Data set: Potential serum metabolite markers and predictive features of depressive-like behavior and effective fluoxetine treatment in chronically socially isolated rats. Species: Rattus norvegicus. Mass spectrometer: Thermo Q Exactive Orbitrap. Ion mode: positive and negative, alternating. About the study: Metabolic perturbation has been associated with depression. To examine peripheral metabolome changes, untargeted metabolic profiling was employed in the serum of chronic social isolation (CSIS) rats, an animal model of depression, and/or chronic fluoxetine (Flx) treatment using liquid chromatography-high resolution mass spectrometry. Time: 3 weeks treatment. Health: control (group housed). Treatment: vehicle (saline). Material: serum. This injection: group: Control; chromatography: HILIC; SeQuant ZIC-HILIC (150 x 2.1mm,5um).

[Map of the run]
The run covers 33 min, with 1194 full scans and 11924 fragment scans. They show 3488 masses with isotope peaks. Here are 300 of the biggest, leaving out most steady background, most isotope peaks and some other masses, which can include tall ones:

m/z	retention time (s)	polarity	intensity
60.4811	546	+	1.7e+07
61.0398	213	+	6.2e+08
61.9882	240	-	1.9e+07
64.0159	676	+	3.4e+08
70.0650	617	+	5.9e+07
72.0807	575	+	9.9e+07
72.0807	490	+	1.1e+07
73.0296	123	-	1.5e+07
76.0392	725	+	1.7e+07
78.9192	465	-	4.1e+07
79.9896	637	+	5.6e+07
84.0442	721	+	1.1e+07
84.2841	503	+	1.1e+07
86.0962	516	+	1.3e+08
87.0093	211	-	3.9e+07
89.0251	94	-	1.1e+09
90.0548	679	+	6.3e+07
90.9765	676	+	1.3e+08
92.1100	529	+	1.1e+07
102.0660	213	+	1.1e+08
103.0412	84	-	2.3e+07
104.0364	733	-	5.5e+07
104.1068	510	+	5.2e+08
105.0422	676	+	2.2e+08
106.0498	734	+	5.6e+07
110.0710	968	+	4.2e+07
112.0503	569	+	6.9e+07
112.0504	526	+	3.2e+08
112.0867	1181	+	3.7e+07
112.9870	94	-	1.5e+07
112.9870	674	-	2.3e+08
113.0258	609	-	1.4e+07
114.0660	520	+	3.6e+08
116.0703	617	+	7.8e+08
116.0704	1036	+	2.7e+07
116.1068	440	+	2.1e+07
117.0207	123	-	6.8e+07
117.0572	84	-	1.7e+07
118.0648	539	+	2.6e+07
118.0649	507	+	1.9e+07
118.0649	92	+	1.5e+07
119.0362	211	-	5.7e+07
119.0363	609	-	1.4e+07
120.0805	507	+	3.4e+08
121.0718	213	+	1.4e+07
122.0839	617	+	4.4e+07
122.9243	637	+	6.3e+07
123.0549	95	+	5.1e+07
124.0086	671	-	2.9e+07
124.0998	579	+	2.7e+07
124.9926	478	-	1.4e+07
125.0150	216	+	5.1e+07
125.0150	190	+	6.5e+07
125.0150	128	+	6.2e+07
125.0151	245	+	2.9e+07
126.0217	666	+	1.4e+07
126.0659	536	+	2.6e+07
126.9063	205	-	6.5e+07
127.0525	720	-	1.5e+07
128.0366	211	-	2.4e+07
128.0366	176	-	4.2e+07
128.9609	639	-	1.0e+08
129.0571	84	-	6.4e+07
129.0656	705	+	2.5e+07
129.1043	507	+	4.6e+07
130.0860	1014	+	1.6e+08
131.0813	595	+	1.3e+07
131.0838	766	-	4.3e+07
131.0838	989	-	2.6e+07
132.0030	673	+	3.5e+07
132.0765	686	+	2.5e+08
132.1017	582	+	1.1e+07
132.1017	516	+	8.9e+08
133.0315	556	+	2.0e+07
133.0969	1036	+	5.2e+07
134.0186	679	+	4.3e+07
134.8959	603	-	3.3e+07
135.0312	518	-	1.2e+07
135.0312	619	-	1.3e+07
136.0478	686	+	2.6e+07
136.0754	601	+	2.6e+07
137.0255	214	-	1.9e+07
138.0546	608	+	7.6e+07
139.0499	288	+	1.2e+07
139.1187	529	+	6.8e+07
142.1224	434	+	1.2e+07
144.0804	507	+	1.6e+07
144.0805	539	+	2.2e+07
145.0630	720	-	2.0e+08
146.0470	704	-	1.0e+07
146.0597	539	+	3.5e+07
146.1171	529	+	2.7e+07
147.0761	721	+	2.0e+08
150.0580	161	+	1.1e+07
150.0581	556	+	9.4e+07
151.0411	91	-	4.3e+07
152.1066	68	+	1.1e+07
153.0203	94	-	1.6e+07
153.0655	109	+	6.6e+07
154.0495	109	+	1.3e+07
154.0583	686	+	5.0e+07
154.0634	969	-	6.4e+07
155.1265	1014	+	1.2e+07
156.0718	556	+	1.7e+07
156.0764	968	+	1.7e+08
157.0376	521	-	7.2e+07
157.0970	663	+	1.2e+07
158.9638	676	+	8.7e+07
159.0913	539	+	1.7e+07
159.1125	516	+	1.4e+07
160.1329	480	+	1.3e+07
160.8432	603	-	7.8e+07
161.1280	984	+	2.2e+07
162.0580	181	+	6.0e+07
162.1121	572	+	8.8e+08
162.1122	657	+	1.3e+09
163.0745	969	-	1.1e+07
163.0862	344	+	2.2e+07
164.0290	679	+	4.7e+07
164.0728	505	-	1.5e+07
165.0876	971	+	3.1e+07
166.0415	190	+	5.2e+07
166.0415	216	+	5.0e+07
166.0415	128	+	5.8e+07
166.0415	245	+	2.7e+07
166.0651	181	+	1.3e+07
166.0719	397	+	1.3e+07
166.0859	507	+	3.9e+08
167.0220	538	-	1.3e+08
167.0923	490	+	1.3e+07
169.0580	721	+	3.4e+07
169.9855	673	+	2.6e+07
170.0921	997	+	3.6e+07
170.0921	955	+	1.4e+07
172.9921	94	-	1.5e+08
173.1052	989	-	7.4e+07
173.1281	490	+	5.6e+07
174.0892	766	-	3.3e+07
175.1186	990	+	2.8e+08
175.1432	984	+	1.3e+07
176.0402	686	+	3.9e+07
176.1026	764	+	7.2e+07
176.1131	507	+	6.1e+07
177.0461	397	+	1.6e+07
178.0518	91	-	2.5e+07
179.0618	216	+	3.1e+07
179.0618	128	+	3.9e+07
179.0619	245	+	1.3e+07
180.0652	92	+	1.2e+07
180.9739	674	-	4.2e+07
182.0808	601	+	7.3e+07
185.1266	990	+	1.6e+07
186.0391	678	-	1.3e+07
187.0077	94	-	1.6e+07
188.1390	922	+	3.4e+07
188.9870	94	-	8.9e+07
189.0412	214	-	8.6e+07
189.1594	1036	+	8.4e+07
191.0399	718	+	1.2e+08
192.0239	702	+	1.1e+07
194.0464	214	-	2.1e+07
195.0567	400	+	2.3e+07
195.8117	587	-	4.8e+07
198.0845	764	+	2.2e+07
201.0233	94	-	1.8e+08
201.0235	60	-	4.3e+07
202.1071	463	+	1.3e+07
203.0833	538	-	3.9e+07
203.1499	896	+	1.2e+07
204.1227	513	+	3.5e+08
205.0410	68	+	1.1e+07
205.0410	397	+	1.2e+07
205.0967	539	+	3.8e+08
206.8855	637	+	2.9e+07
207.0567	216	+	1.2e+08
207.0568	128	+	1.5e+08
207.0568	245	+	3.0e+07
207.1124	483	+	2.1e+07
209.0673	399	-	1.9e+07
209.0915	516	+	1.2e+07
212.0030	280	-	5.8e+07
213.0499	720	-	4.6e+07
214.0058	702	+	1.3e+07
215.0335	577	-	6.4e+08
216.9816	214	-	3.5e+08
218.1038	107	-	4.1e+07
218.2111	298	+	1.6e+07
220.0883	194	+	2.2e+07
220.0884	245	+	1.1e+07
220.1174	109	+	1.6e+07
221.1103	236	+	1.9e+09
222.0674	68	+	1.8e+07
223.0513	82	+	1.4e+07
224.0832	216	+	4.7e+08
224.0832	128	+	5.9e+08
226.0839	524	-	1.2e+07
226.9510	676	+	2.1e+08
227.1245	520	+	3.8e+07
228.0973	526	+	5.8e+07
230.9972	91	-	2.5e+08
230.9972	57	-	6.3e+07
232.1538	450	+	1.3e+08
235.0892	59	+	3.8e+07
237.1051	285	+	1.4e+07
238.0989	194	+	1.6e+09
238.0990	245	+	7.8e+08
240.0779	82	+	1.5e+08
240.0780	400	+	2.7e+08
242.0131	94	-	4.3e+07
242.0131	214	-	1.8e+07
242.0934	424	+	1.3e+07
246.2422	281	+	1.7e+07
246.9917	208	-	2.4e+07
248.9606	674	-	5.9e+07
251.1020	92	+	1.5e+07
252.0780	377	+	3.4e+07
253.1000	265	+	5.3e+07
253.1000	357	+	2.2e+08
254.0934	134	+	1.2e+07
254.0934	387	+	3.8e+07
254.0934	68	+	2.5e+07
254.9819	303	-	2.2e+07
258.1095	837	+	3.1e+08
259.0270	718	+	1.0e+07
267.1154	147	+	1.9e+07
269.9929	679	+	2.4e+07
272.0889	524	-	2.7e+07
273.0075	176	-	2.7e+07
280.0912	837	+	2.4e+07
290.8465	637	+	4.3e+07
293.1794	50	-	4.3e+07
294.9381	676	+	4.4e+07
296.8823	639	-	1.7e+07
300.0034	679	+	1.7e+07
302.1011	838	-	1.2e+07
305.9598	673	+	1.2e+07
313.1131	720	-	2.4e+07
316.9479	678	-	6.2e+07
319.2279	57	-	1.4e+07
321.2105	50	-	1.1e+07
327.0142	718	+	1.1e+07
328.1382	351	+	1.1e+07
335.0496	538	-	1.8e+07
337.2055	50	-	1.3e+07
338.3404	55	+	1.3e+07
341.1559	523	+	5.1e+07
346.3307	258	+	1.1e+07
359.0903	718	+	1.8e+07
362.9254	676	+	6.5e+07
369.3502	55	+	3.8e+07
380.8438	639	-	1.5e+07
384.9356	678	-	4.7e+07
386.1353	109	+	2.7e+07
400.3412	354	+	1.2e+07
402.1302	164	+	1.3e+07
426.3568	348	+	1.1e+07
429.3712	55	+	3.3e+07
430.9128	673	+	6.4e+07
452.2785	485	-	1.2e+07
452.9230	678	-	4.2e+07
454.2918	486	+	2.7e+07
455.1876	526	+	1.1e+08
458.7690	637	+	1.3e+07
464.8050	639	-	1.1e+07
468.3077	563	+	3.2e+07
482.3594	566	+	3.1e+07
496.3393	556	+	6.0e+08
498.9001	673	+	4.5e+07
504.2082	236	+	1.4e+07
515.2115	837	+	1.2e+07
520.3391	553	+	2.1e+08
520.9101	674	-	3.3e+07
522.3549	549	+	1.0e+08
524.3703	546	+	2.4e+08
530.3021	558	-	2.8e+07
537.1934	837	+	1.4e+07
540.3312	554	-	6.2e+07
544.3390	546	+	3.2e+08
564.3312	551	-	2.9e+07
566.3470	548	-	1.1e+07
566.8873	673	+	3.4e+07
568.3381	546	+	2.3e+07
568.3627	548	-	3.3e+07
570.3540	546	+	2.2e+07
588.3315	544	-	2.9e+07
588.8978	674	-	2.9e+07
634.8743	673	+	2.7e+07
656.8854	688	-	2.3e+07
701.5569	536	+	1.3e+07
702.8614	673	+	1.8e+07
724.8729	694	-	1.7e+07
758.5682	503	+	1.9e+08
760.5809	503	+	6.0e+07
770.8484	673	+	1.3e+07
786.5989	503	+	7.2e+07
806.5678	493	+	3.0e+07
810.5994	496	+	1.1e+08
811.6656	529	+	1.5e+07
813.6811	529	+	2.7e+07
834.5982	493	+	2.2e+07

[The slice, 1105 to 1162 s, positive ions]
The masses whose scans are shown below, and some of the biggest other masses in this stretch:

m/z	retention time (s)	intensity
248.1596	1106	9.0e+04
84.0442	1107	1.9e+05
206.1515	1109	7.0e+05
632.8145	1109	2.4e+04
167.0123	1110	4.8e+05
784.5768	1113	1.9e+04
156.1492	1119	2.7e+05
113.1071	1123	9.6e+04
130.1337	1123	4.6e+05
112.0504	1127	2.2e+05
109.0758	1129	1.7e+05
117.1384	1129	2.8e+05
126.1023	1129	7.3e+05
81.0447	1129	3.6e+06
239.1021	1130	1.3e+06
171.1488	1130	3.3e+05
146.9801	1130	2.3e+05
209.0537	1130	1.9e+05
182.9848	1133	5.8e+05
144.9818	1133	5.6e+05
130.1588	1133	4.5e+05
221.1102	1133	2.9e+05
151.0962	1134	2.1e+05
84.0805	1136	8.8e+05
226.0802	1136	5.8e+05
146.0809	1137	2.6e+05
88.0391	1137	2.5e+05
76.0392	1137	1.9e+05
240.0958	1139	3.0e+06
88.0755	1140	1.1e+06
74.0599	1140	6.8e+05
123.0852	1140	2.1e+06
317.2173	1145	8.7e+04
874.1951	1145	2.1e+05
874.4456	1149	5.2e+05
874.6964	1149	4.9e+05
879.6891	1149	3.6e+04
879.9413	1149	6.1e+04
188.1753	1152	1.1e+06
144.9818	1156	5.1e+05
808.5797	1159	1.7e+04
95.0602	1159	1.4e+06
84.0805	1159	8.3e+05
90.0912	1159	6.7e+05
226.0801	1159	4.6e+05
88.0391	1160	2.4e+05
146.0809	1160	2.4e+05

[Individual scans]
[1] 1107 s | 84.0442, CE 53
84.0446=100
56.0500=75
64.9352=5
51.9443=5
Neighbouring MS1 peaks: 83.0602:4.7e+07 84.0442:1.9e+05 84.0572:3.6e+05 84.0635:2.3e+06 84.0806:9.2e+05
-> Likely formula C4H5NO ([M+H]+, ion C4H6NO+). Estimated probability 0.82. The spectrum may be mixed.
Fragment ions: 56.0500 = C3H6N+ loss of CO; 84.0446 = C4H6NO+ (precursor)

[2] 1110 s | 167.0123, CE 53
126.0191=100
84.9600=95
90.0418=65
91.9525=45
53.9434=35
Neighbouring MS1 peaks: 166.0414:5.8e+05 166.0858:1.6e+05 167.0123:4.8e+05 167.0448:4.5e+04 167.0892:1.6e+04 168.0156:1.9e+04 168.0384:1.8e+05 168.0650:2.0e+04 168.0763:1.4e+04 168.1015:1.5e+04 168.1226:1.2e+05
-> Likely inorganic or metal-containing ion. A better scan would help confirm this. Estimated probability 0.78.

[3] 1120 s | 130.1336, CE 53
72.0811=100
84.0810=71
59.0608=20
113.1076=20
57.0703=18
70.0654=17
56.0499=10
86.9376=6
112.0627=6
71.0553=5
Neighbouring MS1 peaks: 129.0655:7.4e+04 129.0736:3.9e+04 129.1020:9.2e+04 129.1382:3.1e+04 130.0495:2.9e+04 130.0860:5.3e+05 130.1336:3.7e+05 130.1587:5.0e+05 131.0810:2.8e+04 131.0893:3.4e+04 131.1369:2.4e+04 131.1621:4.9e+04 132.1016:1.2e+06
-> Likely formula C6H15N3 ([M+H]+, ion C6H16N3+). Estimated probability 0.98. Class: Organonitrogen compounds.
Fragment ions: 56.0499 = C3H6N+ loss of C3H10N2; 57.0703 = C4H9+ loss of C2H7N3; 59.0608 = C2H7N2+ loss of C4H9N; 70.0654 = C4H8N+ loss of C2H8N2; 72.0811 = C4H10N+ loss of C2H6N2; 84.0810 = C5H10N+ loss of CH6N2; 113.1076 = C6H13N2+ loss of NH3
Possible structures for C6H15N3 [M+H]+ (probability): N=CCNCCCCN (in silico) (20%); other (80%)

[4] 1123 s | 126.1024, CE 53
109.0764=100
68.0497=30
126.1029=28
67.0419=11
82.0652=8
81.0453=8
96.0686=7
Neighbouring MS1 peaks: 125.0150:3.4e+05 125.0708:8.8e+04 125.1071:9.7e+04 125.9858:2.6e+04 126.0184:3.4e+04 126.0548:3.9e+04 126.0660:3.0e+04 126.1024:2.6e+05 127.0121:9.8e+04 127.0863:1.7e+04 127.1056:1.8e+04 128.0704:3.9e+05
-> Composition C6H12N3+; not identified further. Estimated probability 1.00.
Fragment ions: 68.0497 = C4H6N+ loss of C2H6N2; 81.0453 = C4H5N2+ loss of C2H7N; 82.0652 = C5H8N+ loss of CH4N2; 109.0764 = C6H9N2+ loss of NH3; 126.1029 = C6H12N3+ (precursor)

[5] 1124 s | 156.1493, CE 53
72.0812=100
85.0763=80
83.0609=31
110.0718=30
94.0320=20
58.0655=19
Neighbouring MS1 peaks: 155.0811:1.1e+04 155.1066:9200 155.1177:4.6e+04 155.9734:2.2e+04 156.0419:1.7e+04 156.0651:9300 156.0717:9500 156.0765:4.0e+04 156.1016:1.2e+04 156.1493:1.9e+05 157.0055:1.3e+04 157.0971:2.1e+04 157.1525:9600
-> Likely formula C8H17N3 ([M+H]+, ion C8H18N3+). Estimated probability 0.92.
Fragment ions: 58.0655 = C3H8N+ loss of C5H10N2; 72.0812 = C4H10N+ loss of C4H8N2; 83.0609 = C4H7N2+ loss of C4H11N; 85.0763 = C4H9N2+ loss of C4H9N

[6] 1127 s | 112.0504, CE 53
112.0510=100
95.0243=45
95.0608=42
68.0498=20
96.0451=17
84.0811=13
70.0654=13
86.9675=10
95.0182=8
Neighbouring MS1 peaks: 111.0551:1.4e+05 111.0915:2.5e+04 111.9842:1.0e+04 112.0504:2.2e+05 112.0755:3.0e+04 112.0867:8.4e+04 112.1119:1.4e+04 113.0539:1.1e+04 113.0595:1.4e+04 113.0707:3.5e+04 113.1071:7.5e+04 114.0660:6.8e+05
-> Tentatively Cytosine, N=c1ccnc(O)[nH]1 or a related isomer (C4H5N3O, [M+H]+).

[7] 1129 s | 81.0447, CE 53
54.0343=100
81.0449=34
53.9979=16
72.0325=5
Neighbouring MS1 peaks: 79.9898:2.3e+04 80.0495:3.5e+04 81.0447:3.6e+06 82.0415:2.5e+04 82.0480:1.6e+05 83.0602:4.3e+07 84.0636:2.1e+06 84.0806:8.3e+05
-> Best ion formula, uncertain: C4H5N2+. Estimated probability 0.62.
Fragment ions: 54.0343 = C3H4N+ loss of HCN; 81.0449 = C4H5N2+ (precursor)
Possible structures for C4H4N2 [M+H]+ (probability): Pyrimidine, c1cncnc1 (14%); Pyrazine, c1cnccn1 (7%); other (79%)

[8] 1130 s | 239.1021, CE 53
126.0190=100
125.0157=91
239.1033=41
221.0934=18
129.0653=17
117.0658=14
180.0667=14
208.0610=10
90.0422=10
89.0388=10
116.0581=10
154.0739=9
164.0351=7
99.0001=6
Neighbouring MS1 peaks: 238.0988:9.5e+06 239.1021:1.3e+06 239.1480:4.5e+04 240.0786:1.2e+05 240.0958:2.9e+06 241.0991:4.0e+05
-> Composition C13H17ClNO+; not identified further. The selected precursor is its M+1 isotope peak.

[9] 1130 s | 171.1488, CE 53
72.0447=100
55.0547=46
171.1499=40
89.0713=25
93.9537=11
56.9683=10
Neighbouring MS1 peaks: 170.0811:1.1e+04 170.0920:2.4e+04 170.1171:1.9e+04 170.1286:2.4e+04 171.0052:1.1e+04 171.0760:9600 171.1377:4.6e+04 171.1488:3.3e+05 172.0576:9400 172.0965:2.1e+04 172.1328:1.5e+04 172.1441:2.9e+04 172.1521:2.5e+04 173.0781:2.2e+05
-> Likely formula C9H18N2O ([M+H]+, ion C9H19N2O+). Estimated probability 0.88. Class: Organic carbonic acids and derivatives.
Fragment ions: 55.0547 = C4H7+; 72.0447 = C3H6NO+ loss of C6H13N; 89.0713 = C3H9N2O+ loss of C6H10; 171.1499 = C9H19N2O+ (precursor)
Possible structures for C9H18N2O [M+H]+ (probability): 3-Cyclohexyl-1,1-dimethylurea, CN(C)C(=O)NC1CCCCC1 (28%); 1-Cyclohexyl-3-ethylurea, CCNC(=O)NC1CCCCC1 (7%); other (65%)

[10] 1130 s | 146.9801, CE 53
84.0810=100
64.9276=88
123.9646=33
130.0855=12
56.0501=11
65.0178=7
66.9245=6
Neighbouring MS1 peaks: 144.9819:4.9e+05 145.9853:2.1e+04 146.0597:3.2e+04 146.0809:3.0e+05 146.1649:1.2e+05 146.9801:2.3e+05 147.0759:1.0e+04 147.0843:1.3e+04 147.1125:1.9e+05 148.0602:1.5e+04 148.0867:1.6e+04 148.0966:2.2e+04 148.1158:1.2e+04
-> No confident formula. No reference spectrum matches. The spectrum may be mixed.

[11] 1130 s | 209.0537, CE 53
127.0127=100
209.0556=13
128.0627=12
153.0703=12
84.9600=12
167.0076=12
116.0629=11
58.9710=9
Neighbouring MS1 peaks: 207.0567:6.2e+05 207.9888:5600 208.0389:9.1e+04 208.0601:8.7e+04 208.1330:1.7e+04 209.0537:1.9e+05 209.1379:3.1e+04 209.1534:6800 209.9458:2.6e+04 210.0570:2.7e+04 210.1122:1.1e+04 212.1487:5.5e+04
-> Composition C12H12ClO+; not identified further. The selected precursor is its M+2 isotope peak.

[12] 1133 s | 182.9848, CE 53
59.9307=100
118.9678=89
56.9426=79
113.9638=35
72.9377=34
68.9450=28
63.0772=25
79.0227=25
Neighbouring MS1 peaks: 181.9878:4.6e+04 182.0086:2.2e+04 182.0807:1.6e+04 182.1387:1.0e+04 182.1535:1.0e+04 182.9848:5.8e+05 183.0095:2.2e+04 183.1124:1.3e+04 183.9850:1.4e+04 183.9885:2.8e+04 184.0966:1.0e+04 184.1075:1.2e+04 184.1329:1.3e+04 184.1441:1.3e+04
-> Likely inorganic or metal-containing ion. Estimated probability 0.80.

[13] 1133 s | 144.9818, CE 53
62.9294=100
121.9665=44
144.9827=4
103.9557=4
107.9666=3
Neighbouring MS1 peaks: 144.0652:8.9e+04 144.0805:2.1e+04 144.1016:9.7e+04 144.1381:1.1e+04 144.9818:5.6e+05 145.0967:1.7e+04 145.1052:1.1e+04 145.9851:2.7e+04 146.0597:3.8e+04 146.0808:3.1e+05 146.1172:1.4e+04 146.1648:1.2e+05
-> Likely inorganic or metal-containing ion. Estimated probability 0.80.

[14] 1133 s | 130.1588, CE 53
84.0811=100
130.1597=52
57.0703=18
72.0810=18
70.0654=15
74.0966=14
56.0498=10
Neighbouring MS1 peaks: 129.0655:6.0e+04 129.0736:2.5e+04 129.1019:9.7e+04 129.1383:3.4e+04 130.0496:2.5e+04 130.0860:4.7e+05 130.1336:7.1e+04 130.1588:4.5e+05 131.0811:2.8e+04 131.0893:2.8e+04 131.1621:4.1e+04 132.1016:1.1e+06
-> Best ion formula, uncertain: C8H20N+. The spectrum may be mixed.

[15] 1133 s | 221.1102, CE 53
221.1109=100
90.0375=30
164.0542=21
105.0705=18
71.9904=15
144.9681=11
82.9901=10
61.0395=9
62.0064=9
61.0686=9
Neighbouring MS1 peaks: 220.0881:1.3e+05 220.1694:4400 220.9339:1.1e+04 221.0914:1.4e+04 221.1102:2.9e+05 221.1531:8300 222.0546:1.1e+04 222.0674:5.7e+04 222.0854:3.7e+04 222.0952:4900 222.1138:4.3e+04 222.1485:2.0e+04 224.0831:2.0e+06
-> [M+H]+ of C12H16N2S, probably Xylazine, Cc1cccc(C)c1NC1=NCCCS1. A better scan would help confirm this. Estimated probability 0.87.
Fragment ions: 62.0064 = CH4NS+; 71.9904 = C2H2NS+; 90.0375 = C3H8NS+; 105.0705 = C8H9+; 164.0542 = C9H10NS+ loss of C3H7N; 221.1109 = C12H17N2S+ (precursor)
Possible structures for C12H16N2S [M+H]+ (probability): Xylazine, Cc1cccc(C)c1NC1=NCCCS1 (87%); other (13%)

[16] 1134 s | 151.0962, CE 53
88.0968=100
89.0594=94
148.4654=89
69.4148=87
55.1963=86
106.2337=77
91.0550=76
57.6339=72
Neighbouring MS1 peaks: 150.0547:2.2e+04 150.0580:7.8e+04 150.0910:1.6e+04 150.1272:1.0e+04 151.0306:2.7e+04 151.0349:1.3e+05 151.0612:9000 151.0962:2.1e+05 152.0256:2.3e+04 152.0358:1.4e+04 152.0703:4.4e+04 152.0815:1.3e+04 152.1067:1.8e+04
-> Likely formula C6H14O4 ([M+H]+, ion C6H15O4+). Much of the strong signal is not assigned to this ion.

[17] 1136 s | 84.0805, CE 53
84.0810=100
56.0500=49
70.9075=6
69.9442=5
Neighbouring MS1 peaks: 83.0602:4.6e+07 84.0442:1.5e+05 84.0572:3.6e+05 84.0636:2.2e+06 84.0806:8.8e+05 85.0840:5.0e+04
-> Likely formula C5H9N ([M+H]+, ion C5H10N+). Estimated probability 0.77. The spectrum may be mixed.
Fragment ions: 56.0500 = C3H6N+ loss of C2H4; 84.0810 = C5H10N+ (precursor)
Possible structures for C5H9N [M+H]+ (probability): Pentanenitrile, CCCCC#N (17%); 2-Methylbutyronitrile, CCC(C)C#N (6%); other (77%)

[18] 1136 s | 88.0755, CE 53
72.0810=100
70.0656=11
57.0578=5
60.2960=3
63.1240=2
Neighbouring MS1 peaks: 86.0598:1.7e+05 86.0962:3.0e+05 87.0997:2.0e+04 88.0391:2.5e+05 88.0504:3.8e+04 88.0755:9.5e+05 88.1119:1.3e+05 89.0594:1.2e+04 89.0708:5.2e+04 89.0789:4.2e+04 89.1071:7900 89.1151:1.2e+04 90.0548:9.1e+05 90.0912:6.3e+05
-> Likely formula C4H9NO ([M+H]+, ion C4H10NO+).

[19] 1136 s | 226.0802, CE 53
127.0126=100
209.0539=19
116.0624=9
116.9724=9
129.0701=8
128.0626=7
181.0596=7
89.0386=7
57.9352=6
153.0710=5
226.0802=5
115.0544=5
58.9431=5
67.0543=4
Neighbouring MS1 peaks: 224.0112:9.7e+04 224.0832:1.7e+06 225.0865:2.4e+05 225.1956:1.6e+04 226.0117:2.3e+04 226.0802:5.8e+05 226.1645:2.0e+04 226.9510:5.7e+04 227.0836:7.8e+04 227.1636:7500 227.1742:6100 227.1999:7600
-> Composition C12H15ClNO+; not identified further. The selected precursor is its M+2 isotope peak.

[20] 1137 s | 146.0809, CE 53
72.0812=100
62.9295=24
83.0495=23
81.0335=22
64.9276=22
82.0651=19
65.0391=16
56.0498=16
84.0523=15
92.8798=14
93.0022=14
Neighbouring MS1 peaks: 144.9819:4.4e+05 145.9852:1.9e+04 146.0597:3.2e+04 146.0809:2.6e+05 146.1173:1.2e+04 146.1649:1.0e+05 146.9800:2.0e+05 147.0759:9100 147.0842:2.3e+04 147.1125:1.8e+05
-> Likely formula C6H11NO3 ([M+H]+, ion C6H12NO3+). Estimated probability 0.70.
Fragment ions: 56.0498 = C3H6N+ loss of C3H6O3; 65.0391 = C5H5+; 72.0812 = C4H10N+ loss of C2H2O3; 81.0335 = C5H5O+; 82.0651 = C5H8N+ loss of CH2O2 + H2O; 83.0495 = C5H7O+ loss of CH5NO2
Possible structures for C6H11NO3 [M+H]+ (probability): 3-amino-4-methyl-2-oxopentanoic acid, CC(C)C(N)C(=O)C(=O)O (18%); 3-amino-2-oxohexanoic acid, CCCC(N)C(=O)C(=O)O (5%); 6-amino-2-oxohexanoic acid, NCCCCC(=O)C(=O)O (3%); other (74%)

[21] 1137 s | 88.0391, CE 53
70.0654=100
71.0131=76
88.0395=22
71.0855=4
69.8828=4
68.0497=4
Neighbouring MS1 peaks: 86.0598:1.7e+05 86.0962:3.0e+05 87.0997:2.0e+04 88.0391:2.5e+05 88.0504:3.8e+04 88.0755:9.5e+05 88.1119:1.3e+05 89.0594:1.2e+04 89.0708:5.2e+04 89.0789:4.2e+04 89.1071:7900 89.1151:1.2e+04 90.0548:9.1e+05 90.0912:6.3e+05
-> Composition C3H6NO2+; not identified further. The spectrum may be mixed.

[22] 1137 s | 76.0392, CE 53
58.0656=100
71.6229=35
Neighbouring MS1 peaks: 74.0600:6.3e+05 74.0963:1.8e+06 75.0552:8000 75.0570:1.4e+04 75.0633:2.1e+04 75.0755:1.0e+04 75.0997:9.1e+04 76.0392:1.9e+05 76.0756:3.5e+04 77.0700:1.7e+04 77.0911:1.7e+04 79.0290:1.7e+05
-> Best ion formula, uncertain: C2H6NO2+. A better scan would help confirm this. Much of the strong signal is not assigned to this ion.

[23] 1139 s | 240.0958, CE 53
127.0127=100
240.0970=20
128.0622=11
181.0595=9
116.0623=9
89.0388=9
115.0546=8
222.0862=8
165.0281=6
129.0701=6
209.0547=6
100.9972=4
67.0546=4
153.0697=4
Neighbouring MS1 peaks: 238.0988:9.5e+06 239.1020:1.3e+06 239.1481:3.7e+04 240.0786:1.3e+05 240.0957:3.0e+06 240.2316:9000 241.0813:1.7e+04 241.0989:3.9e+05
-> Composition C13H17ClNO+; not identified further. The selected precursor is its M+2 isotope peak.

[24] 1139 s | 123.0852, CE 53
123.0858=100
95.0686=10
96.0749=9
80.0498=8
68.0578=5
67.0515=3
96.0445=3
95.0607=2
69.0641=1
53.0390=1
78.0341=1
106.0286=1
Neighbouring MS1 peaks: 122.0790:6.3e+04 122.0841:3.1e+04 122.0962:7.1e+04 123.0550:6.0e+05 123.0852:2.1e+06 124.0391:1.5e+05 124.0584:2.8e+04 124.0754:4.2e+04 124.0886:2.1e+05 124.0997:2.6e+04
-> Neutral losses: HCN to 96.0749. No confident formula. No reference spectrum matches.

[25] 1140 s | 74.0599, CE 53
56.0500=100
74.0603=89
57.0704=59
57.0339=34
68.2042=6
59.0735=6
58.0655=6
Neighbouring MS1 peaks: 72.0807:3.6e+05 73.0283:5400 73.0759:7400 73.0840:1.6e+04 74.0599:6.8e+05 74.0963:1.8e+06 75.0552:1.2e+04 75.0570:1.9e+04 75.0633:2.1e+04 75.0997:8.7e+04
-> Tentatively Aminoacetone, CC(=O)CN (C3H7NO, [M+H]+). Estimated probability 0.50. The spectrum may be mixed.
Fragment ions: 56.0500 = C3H6N+ loss of H2O; 57.0339 = C3H5O+ loss of NH3; 74.0603 = C3H8NO+ (precursor)
Possible structures for C3H7NO [M+H]+ (probability): Aminoacetone, CC(=O)CN (50%); other (50%)

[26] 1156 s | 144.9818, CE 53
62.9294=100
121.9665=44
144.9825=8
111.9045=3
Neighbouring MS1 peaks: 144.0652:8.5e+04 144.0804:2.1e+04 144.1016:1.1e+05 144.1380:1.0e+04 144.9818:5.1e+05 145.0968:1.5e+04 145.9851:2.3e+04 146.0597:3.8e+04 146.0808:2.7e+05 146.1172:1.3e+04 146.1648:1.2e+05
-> Likely inorganic or metal-containing ion. A better scan would help confirm this. Estimated probability 0.78.

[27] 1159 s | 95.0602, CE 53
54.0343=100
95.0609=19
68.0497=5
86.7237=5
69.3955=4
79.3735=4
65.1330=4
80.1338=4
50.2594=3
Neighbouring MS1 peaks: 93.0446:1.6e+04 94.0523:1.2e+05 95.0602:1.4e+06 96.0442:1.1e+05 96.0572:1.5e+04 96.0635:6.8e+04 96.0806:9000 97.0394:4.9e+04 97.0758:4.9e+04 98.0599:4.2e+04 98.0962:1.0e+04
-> Composition C5H7N2+; not identified further. Estimated probability 1.00.
Fragment ions: 54.0343 = C3H4N+ loss of C2H3N; 68.0497 = C4H6N+ loss of HCN; 95.0609 = C5H7N2+ (precursor)

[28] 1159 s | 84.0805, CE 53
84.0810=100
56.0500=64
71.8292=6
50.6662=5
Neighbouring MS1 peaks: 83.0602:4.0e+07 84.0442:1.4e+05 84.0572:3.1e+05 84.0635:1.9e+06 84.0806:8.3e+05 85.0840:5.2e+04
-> Likely formula C5H9N ([M+H]+, ion C5H10N+). A better scan would help confirm this. Estimated probability 0.71. The spectrum may be mixed.
Fragment ions: 56.0500 = C3H6N+ loss of C2H4; 84.0810 = C5H10N+ (precursor)
Possible structures for C5H9N [M+H]+ (probability): Pentanenitrile, CCCCC#N (29%); 2-Methylbutyronitrile, CCC(C)C#N (8%); other (63%)

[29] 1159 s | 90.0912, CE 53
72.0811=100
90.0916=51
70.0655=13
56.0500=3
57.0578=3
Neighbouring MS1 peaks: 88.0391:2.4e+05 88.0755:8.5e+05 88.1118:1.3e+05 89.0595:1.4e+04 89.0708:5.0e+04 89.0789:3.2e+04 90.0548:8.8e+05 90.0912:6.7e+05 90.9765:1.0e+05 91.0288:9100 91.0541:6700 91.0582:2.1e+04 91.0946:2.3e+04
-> Tentatively Dimethylethanolamine, CN(C)CCO (C4H11NO, [M+H]+). Estimated probability 0.58. Class: Organonitrogen compounds. The spectrum may be mixed.
Fragment ions: 72.0811 = C4H10N+ loss of H2O; 90.0916 = C4H12NO+ (precursor)
Possible structures for C4H11NO [M+H]+ (probability): Dimethylethanolamine, CN(C)CCO (58%); other (42%)

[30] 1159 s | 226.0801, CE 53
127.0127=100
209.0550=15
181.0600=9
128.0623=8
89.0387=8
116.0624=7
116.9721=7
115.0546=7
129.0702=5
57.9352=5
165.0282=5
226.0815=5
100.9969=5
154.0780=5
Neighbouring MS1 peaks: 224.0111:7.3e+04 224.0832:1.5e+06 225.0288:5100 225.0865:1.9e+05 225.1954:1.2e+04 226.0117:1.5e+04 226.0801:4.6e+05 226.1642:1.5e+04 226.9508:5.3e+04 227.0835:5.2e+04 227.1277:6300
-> Composition C12H15ClNO+; not identified further. The selected precursor is its M+2 isotope peak.

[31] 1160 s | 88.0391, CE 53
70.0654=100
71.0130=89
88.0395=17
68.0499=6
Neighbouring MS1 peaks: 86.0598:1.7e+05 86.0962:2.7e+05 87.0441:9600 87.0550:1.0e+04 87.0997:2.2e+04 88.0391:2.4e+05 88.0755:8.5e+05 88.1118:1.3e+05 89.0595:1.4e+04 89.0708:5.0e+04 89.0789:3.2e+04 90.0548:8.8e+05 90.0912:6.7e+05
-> Composition C3H6NO2+; not identified further. The spectrum may be mixed.

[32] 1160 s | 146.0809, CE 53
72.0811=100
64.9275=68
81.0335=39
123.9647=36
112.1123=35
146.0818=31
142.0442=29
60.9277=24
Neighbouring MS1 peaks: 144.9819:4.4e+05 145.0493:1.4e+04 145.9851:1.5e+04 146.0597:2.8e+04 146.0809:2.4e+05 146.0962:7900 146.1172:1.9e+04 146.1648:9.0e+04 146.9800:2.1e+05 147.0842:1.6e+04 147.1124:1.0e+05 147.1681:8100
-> Likely formula C6H11NO3 ([M+H]+, ion C6H12NO3+). Much of the strong signal is not assigned to this ion.

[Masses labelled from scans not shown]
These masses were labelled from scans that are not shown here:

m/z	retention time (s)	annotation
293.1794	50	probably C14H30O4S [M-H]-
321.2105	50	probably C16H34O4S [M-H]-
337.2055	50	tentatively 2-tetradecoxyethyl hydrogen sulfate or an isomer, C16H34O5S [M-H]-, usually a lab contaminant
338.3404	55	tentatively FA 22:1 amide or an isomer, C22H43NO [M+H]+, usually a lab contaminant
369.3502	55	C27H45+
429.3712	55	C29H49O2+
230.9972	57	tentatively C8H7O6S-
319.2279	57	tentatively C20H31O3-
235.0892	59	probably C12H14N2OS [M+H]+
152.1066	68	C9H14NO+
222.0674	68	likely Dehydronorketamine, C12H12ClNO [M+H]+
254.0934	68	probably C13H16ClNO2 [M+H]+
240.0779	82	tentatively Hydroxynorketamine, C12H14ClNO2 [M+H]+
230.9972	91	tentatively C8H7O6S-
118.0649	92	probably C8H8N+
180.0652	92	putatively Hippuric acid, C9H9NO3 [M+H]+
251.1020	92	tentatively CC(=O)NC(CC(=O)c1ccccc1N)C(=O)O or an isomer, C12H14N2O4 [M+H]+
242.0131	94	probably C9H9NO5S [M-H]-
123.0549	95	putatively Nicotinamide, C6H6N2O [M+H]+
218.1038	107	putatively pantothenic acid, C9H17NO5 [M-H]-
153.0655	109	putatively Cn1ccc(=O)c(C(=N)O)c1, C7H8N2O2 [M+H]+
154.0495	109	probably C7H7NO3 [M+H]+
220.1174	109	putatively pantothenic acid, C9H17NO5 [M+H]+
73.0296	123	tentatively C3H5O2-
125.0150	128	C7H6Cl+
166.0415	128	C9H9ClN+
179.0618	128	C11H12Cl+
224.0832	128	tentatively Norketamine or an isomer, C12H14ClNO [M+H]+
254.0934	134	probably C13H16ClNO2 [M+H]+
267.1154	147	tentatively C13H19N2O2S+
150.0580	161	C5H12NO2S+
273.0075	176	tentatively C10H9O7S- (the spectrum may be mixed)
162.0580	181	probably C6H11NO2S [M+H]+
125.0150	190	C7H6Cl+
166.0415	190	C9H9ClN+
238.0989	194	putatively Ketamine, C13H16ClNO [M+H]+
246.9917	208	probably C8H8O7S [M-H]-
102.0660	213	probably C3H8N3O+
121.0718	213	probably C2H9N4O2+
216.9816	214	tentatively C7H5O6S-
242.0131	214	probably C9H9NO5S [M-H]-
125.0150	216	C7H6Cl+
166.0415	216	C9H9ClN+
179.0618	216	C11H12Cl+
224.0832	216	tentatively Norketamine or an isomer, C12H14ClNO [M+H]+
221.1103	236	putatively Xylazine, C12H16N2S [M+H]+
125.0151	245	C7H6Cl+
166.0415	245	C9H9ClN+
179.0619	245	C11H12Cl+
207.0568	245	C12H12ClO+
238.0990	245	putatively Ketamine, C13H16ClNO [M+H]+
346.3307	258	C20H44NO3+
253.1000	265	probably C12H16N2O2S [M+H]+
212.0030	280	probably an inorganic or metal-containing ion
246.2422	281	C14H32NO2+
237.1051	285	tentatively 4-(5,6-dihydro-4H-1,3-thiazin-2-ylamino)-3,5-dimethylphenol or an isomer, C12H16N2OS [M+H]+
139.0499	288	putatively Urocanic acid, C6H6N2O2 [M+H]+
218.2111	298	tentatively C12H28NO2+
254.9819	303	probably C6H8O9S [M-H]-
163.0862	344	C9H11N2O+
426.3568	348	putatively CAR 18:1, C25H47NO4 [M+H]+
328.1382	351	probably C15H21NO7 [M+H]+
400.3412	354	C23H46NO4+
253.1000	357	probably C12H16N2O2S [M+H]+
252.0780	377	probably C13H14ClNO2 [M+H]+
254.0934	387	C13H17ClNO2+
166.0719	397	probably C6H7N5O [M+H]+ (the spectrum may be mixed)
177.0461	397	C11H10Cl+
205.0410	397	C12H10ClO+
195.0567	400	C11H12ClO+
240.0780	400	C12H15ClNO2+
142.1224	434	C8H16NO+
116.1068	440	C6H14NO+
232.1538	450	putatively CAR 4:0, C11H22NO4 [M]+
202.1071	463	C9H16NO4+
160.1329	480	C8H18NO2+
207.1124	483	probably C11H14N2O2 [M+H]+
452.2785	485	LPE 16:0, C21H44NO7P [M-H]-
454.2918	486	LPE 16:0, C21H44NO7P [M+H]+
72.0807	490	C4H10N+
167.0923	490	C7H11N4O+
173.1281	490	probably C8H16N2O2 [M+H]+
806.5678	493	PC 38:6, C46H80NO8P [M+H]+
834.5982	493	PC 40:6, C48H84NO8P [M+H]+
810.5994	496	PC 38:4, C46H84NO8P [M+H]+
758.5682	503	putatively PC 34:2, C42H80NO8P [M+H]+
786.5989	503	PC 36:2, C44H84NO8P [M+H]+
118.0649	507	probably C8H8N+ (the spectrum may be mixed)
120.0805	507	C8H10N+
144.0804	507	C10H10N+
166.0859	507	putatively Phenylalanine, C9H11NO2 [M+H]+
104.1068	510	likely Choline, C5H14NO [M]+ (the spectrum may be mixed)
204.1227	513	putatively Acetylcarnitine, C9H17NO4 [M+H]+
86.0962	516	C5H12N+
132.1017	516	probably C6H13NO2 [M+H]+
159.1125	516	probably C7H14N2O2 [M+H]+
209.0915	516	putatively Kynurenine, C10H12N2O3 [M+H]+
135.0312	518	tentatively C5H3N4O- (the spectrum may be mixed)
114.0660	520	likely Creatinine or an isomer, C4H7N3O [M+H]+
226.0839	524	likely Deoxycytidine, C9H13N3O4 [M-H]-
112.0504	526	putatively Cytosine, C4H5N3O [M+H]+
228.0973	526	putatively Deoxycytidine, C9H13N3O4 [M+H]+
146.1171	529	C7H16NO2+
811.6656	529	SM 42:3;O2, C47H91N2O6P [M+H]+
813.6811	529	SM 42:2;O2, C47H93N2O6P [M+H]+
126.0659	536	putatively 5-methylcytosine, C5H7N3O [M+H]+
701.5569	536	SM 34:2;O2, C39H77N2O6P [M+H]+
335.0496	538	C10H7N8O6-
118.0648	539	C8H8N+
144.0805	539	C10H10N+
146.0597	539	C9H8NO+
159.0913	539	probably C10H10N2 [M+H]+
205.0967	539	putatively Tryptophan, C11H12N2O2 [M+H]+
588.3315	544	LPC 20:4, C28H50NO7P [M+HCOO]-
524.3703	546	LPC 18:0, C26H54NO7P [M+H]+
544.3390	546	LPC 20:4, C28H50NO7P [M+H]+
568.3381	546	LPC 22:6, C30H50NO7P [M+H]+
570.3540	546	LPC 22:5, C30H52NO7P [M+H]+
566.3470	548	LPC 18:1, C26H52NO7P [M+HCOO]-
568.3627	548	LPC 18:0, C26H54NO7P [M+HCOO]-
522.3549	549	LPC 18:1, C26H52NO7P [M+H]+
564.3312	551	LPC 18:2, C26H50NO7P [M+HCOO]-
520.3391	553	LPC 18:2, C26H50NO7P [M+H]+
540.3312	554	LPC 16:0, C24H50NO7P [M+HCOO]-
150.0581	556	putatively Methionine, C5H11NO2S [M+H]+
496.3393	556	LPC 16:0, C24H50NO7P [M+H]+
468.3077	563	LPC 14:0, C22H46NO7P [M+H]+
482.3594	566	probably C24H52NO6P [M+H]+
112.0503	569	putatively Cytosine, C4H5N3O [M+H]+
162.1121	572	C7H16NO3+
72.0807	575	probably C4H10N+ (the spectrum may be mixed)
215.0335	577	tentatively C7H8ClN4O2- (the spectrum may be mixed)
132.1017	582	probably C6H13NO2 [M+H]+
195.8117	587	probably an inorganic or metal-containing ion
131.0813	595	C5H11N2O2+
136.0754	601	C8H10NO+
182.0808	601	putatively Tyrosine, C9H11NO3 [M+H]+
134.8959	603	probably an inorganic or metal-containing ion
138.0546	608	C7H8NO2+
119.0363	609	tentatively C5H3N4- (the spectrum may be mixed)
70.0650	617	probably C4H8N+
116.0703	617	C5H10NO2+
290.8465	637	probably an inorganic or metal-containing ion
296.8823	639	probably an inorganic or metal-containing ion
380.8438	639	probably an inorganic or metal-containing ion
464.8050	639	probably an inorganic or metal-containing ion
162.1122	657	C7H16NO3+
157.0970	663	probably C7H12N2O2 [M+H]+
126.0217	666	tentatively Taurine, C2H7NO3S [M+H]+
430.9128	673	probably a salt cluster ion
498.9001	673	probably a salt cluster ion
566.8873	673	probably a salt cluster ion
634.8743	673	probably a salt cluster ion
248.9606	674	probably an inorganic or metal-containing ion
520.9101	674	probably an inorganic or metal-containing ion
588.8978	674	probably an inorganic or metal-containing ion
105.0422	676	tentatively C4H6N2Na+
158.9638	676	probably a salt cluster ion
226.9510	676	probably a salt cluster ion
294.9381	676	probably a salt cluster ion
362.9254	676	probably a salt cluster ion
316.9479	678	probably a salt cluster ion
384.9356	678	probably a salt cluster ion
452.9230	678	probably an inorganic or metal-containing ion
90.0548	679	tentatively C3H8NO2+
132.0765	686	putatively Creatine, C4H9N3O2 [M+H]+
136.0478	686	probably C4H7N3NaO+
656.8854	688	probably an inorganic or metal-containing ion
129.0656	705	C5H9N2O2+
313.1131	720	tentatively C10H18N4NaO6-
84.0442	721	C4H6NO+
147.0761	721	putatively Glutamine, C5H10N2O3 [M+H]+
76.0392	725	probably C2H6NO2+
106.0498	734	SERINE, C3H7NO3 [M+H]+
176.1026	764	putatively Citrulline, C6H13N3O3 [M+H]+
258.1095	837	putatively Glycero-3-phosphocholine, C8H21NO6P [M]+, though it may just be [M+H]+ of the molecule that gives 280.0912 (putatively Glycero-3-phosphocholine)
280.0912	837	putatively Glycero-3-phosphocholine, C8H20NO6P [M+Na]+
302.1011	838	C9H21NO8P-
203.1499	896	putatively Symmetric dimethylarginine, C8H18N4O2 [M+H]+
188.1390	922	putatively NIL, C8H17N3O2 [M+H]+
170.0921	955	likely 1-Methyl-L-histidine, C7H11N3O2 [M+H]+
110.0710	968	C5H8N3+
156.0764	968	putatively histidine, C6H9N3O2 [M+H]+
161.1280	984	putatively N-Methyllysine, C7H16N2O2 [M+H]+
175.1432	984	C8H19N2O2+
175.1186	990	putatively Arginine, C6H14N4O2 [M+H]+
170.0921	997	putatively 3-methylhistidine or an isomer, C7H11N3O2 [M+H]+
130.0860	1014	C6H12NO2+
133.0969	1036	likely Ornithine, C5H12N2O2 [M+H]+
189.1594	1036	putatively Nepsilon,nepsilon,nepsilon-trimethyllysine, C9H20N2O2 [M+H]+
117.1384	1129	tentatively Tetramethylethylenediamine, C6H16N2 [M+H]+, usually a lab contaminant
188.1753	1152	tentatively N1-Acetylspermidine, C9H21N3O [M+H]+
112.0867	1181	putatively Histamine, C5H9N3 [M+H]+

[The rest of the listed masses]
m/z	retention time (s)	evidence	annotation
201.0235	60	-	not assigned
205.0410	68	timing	probably [M+H-NH3]+ of the molecule that gives 222.0674 (likely Dehydronorketamine)
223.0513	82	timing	probably [M+H-NH3]+ of the molecule that gives 240.0779 (tentatively Hydroxynorketamine)
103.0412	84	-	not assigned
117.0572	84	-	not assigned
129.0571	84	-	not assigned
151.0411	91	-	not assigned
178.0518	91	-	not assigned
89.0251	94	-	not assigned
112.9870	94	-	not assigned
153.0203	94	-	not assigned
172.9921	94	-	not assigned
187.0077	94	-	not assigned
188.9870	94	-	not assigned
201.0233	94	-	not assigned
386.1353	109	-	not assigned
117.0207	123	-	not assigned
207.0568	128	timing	probably [M+H-NH3]+ of the molecule that gives 224.0832 (tentatively Norketamine or an isomer)
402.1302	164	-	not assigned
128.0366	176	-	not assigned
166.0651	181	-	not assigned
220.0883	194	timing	probably [M+H-H2O]+ of the molecule that gives 238.0989 (putatively Ketamine)
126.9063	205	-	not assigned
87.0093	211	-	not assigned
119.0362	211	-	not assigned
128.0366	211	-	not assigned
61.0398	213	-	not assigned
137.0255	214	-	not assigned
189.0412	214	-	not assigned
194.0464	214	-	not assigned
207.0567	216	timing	probably [M+H-NH3]+ of the molecule that gives 224.0832 (tentatively Norketamine or an isomer)
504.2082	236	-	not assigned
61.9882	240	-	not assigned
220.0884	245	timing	probably [M+H-H2O]+ of the molecule that gives 238.0990 (putatively Ketamine)
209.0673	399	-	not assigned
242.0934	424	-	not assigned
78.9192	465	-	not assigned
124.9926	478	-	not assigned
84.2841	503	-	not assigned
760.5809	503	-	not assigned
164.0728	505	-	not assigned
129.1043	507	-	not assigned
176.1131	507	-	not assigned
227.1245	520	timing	probably [2M+H]+ of the molecule that gives 114.0660 (likely Creatinine or an isomer)
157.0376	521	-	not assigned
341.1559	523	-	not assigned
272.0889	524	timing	probably [M+HCOO]- of the molecule that gives 226.0839 (likely Deoxycytidine)
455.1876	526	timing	probably [2M+H]+ of the molecule that gives 228.0973 (putatively Deoxycytidine)
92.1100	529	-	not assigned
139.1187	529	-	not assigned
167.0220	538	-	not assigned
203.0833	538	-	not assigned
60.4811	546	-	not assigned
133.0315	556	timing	probably [M+H-NH3]+ of the molecule that gives 150.0581 (putatively Methionine)
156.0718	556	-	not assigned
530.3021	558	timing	probably [M+Cl]- of the molecule that gives 540.3312 (LPC 16:0)
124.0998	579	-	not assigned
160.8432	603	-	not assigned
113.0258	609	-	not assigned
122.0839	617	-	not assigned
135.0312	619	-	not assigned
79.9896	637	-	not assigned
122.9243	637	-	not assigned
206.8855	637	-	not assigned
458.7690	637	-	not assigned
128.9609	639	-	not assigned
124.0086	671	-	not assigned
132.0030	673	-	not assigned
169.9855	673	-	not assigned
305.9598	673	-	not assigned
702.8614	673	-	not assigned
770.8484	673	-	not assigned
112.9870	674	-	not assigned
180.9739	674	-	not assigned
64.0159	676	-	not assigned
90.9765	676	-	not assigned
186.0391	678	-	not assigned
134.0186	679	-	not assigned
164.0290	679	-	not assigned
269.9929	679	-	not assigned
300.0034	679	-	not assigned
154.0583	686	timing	probably [M+Na]+ of the molecule that gives 132.0765 (putatively Creatine)
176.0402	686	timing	probably [M+2Na-H]+ of the molecule that gives 132.0765 (putatively Creatine)
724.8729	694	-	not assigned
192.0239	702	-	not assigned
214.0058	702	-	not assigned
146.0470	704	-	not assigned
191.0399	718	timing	probably [M+2Na-H]+ of the molecule that gives 147.0761 (putatively Glutamine)
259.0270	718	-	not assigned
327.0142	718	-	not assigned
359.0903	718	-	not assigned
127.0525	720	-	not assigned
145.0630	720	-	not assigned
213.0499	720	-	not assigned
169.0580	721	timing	probably [M+Na]+ of the molecule that gives 147.0761 (putatively Glutamine)
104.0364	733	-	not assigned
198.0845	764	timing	probably [M+Na]+ of the molecule that gives 176.1026 (putatively Citrulline)
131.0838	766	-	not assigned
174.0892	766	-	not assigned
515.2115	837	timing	probably [2M+H]+ of the molecule that gives 280.0912 (putatively Glycero-3-phosphocholine)
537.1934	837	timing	probably [2M+Na]+ of the molecule that gives 280.0912 (putatively Glycero-3-phosphocholine)
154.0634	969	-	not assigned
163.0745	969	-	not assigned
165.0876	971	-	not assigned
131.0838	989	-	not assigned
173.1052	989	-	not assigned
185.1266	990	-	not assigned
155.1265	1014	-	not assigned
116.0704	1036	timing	probably [M+H-NH3]+ of the molecule that gives 133.0969 (likely Ornithine)
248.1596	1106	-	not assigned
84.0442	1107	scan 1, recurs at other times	probably C4H5NO [M+H]+ (the spectrum may be mixed) (perhaps background, or a peak's tail)
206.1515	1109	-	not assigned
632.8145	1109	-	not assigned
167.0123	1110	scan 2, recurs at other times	probably an inorganic or metal-containing ion (perhaps background, or a peak's tail)
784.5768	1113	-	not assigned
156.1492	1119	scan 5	probably C8H17N3 [M+H]+
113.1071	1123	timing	probably [M+H-NH3]+ of the molecule that gives 130.1337 (C6H15N3)
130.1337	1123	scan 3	probably C6H15N3 [M+H]+
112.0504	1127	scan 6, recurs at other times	tentatively Cytosine or an isomer, C4H5N3O [M+H]+ (perhaps background, or a peak's tail)
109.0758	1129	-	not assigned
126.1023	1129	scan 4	C6H12N3+
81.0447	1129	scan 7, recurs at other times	tentatively C4H5N2+ (perhaps background, or a peak's tail)
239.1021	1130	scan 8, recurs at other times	perhaps an isotope peak of C13H17ClNO+ (perhaps background, or a peak's tail)
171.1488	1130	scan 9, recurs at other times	probably C9H18N2O [M+H]+ (perhaps background, or a peak's tail)
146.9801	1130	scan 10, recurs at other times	not assigned (perhaps background, or a peak's tail)
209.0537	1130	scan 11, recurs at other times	perhaps an isotope peak of C12H12ClO+ (perhaps background, or a peak's tail)
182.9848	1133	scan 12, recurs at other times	probably an inorganic or metal-containing ion (perhaps background, or a peak's tail)
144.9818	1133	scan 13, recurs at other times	probably an inorganic or metal-containing ion (perhaps background, or a peak's tail)
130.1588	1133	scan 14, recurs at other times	tentatively C8H20N+ (the spectrum may be mixed) (perhaps background, or a peak's tail)
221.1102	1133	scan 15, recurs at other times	likely Xylazine, C12H16N2S [M+H]+ (perhaps background, or a peak's tail)
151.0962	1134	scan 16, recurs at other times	probably C6H14O4 [M+H]+ (the spectrum may be mixed) (perhaps background, or a peak's tail)
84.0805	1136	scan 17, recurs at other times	probably C5H9N [M+H]+ (the spectrum may be mixed) (perhaps background, or a peak's tail)
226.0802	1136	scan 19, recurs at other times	perhaps an isotope peak of C12H15ClNO+ (perhaps background, or a peak's tail)
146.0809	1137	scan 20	probably C6H11NO3 [M+H]+
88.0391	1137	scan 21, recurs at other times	probably C3H6NO2+ (the spectrum may be mixed) (perhaps background, or a peak's tail)
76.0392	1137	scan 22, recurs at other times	tentatively C2H6NO2+ (the spectrum may be mixed) (perhaps background, or a peak's tail)
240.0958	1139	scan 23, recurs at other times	perhaps an isotope peak of C13H17ClNO+ (perhaps background, or a peak's tail)
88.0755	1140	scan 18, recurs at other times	probably C4H9NO [M+H]+ (perhaps background, or a peak's tail)
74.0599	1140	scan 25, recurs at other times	tentatively Aminoacetone, C3H7NO [M+H]+ (the spectrum may be mixed) (perhaps background, or a peak's tail)
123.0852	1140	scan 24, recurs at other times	not assigned (perhaps background, or a peak's tail)
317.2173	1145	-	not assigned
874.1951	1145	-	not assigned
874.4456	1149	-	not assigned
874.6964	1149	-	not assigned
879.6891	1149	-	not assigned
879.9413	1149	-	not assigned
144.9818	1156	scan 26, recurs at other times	probably an inorganic or metal-containing ion (perhaps background, or a peak's tail)
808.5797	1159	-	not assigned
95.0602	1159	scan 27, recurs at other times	C5H7N2+ (perhaps background, or a peak's tail)
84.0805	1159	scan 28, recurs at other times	probably C5H9N [M+H]+ (the spectrum may be mixed) (perhaps background, or a peak's tail)
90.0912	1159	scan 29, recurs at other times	tentatively Dimethylethanolamine, C4H11NO [M+H]+ (the spectrum may be mixed) (perhaps background, or a peak's tail)
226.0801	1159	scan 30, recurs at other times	perhaps an isotope peak of C12H15ClNO+ (perhaps background, or a peak's tail)
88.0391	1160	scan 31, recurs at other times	probably C3H6NO2+ (the spectrum may be mixed) (perhaps background, or a peak's tail)
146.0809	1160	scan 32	probably C6H11NO3 [M+H]+ (the spectrum may be mixed)

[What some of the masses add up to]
- At 68 s, 2 masses probably come from one molecule, likely Dehydronorketamine (C12H12ClNO): 222.0674 [M+H]+ and 205.0410 [M+H-NH3]+.
- At 82 s, 2 masses probably come from one molecule, tentatively Hydroxynorketamine (C12H14ClNO2): 240.0779 [M+H]+ and 223.0513 [M+H-NH3]+.
- At 128 s, 2 masses probably come from one molecule, tentatively Norketamine or an isomer (C12H14ClNO): 224.0832 [M+H]+ and 207.0568 [M+H-NH3]+.
- At 194 s, 2 masses probably come from one molecule, putatively Ketamine (C13H16ClNO): 238.0989 [M+H]+ and 220.0883 [M+H-H2O]+.
- At 216 s, 2 masses probably come from one molecule, tentatively Norketamine or an isomer (C12H14ClNO): 224.0832 [M+H]+ and 207.0567 [M+H-NH3]+.
- At 245 s, 2 masses probably come from one molecule, putatively Ketamine (C13H16ClNO): 238.0990 [M+H]+ and 220.0884 [M+H-H2O]+.
- At 520 s, 2 masses probably come from one molecule, likely Creatinine or an isomer (C4H7N3O): 114.0660 [M+H]+ and 227.1245 [2M+H]+.
- At 524 s, 2 masses probably come from one molecule, likely Deoxycytidine (C9H13N3O4): 226.0839 [M-H]- and 272.0889 [M+HCOO]-.
- At 526 s, 2 masses probably come from one molecule, putatively Deoxycytidine (C9H13N3O4): 228.0973 [M+H]+ and 455.1876 [2M+H]+.
- At 554 s, 2 masses probably come from one molecule, LPC 16:0 (C24H50NO7P): 540.3312 [M+HCOO]- and 530.3021 [M+Cl]-.
- At 556 s, 2 masses probably come from one molecule, putatively Methionine (C5H11NO2S): 150.0581 [M+H]+ and 133.0315 [M+H-NH3]+.
- At 686 s, 3 masses probably come from one molecule, putatively Creatine (C4H9N3O2): 132.0765 [M+H]+, 154.0583 [M+Na]+ and 176.0402 [M+2Na-H]+.
- At 721 s, 3 masses probably come from one molecule, putatively Glutamine (C5H10N2O3): 147.0761 [M+H]+, 169.0580 [M+Na]+ and 191.0399 [M+2Na-H]+.
- At 764 s, 2 masses probably come from one molecule, putatively Citrulline (C6H13N3O3): 176.1026 [M+H]+ and 198.0845 [M+Na]+.
- At 837 s, 3 masses probably come from one molecule, putatively Glycero-3-phosphocholine (C8H20NO6P): 280.0912 [M+Na]+, 515.2115 [2M+H]+ and 537.1934 [2M+Na]+.
- At 1036 s, 2 masses probably come from one molecule, likely Ornithine (C5H12N2O2): 133.0969 [M+H]+ and 116.0704 [M+H-NH3]+.
- At 1123 s, 2 masses probably come from one molecule, C6H15N3: 130.1337 [M+H]+ and 113.1071 [M+H-NH3]+.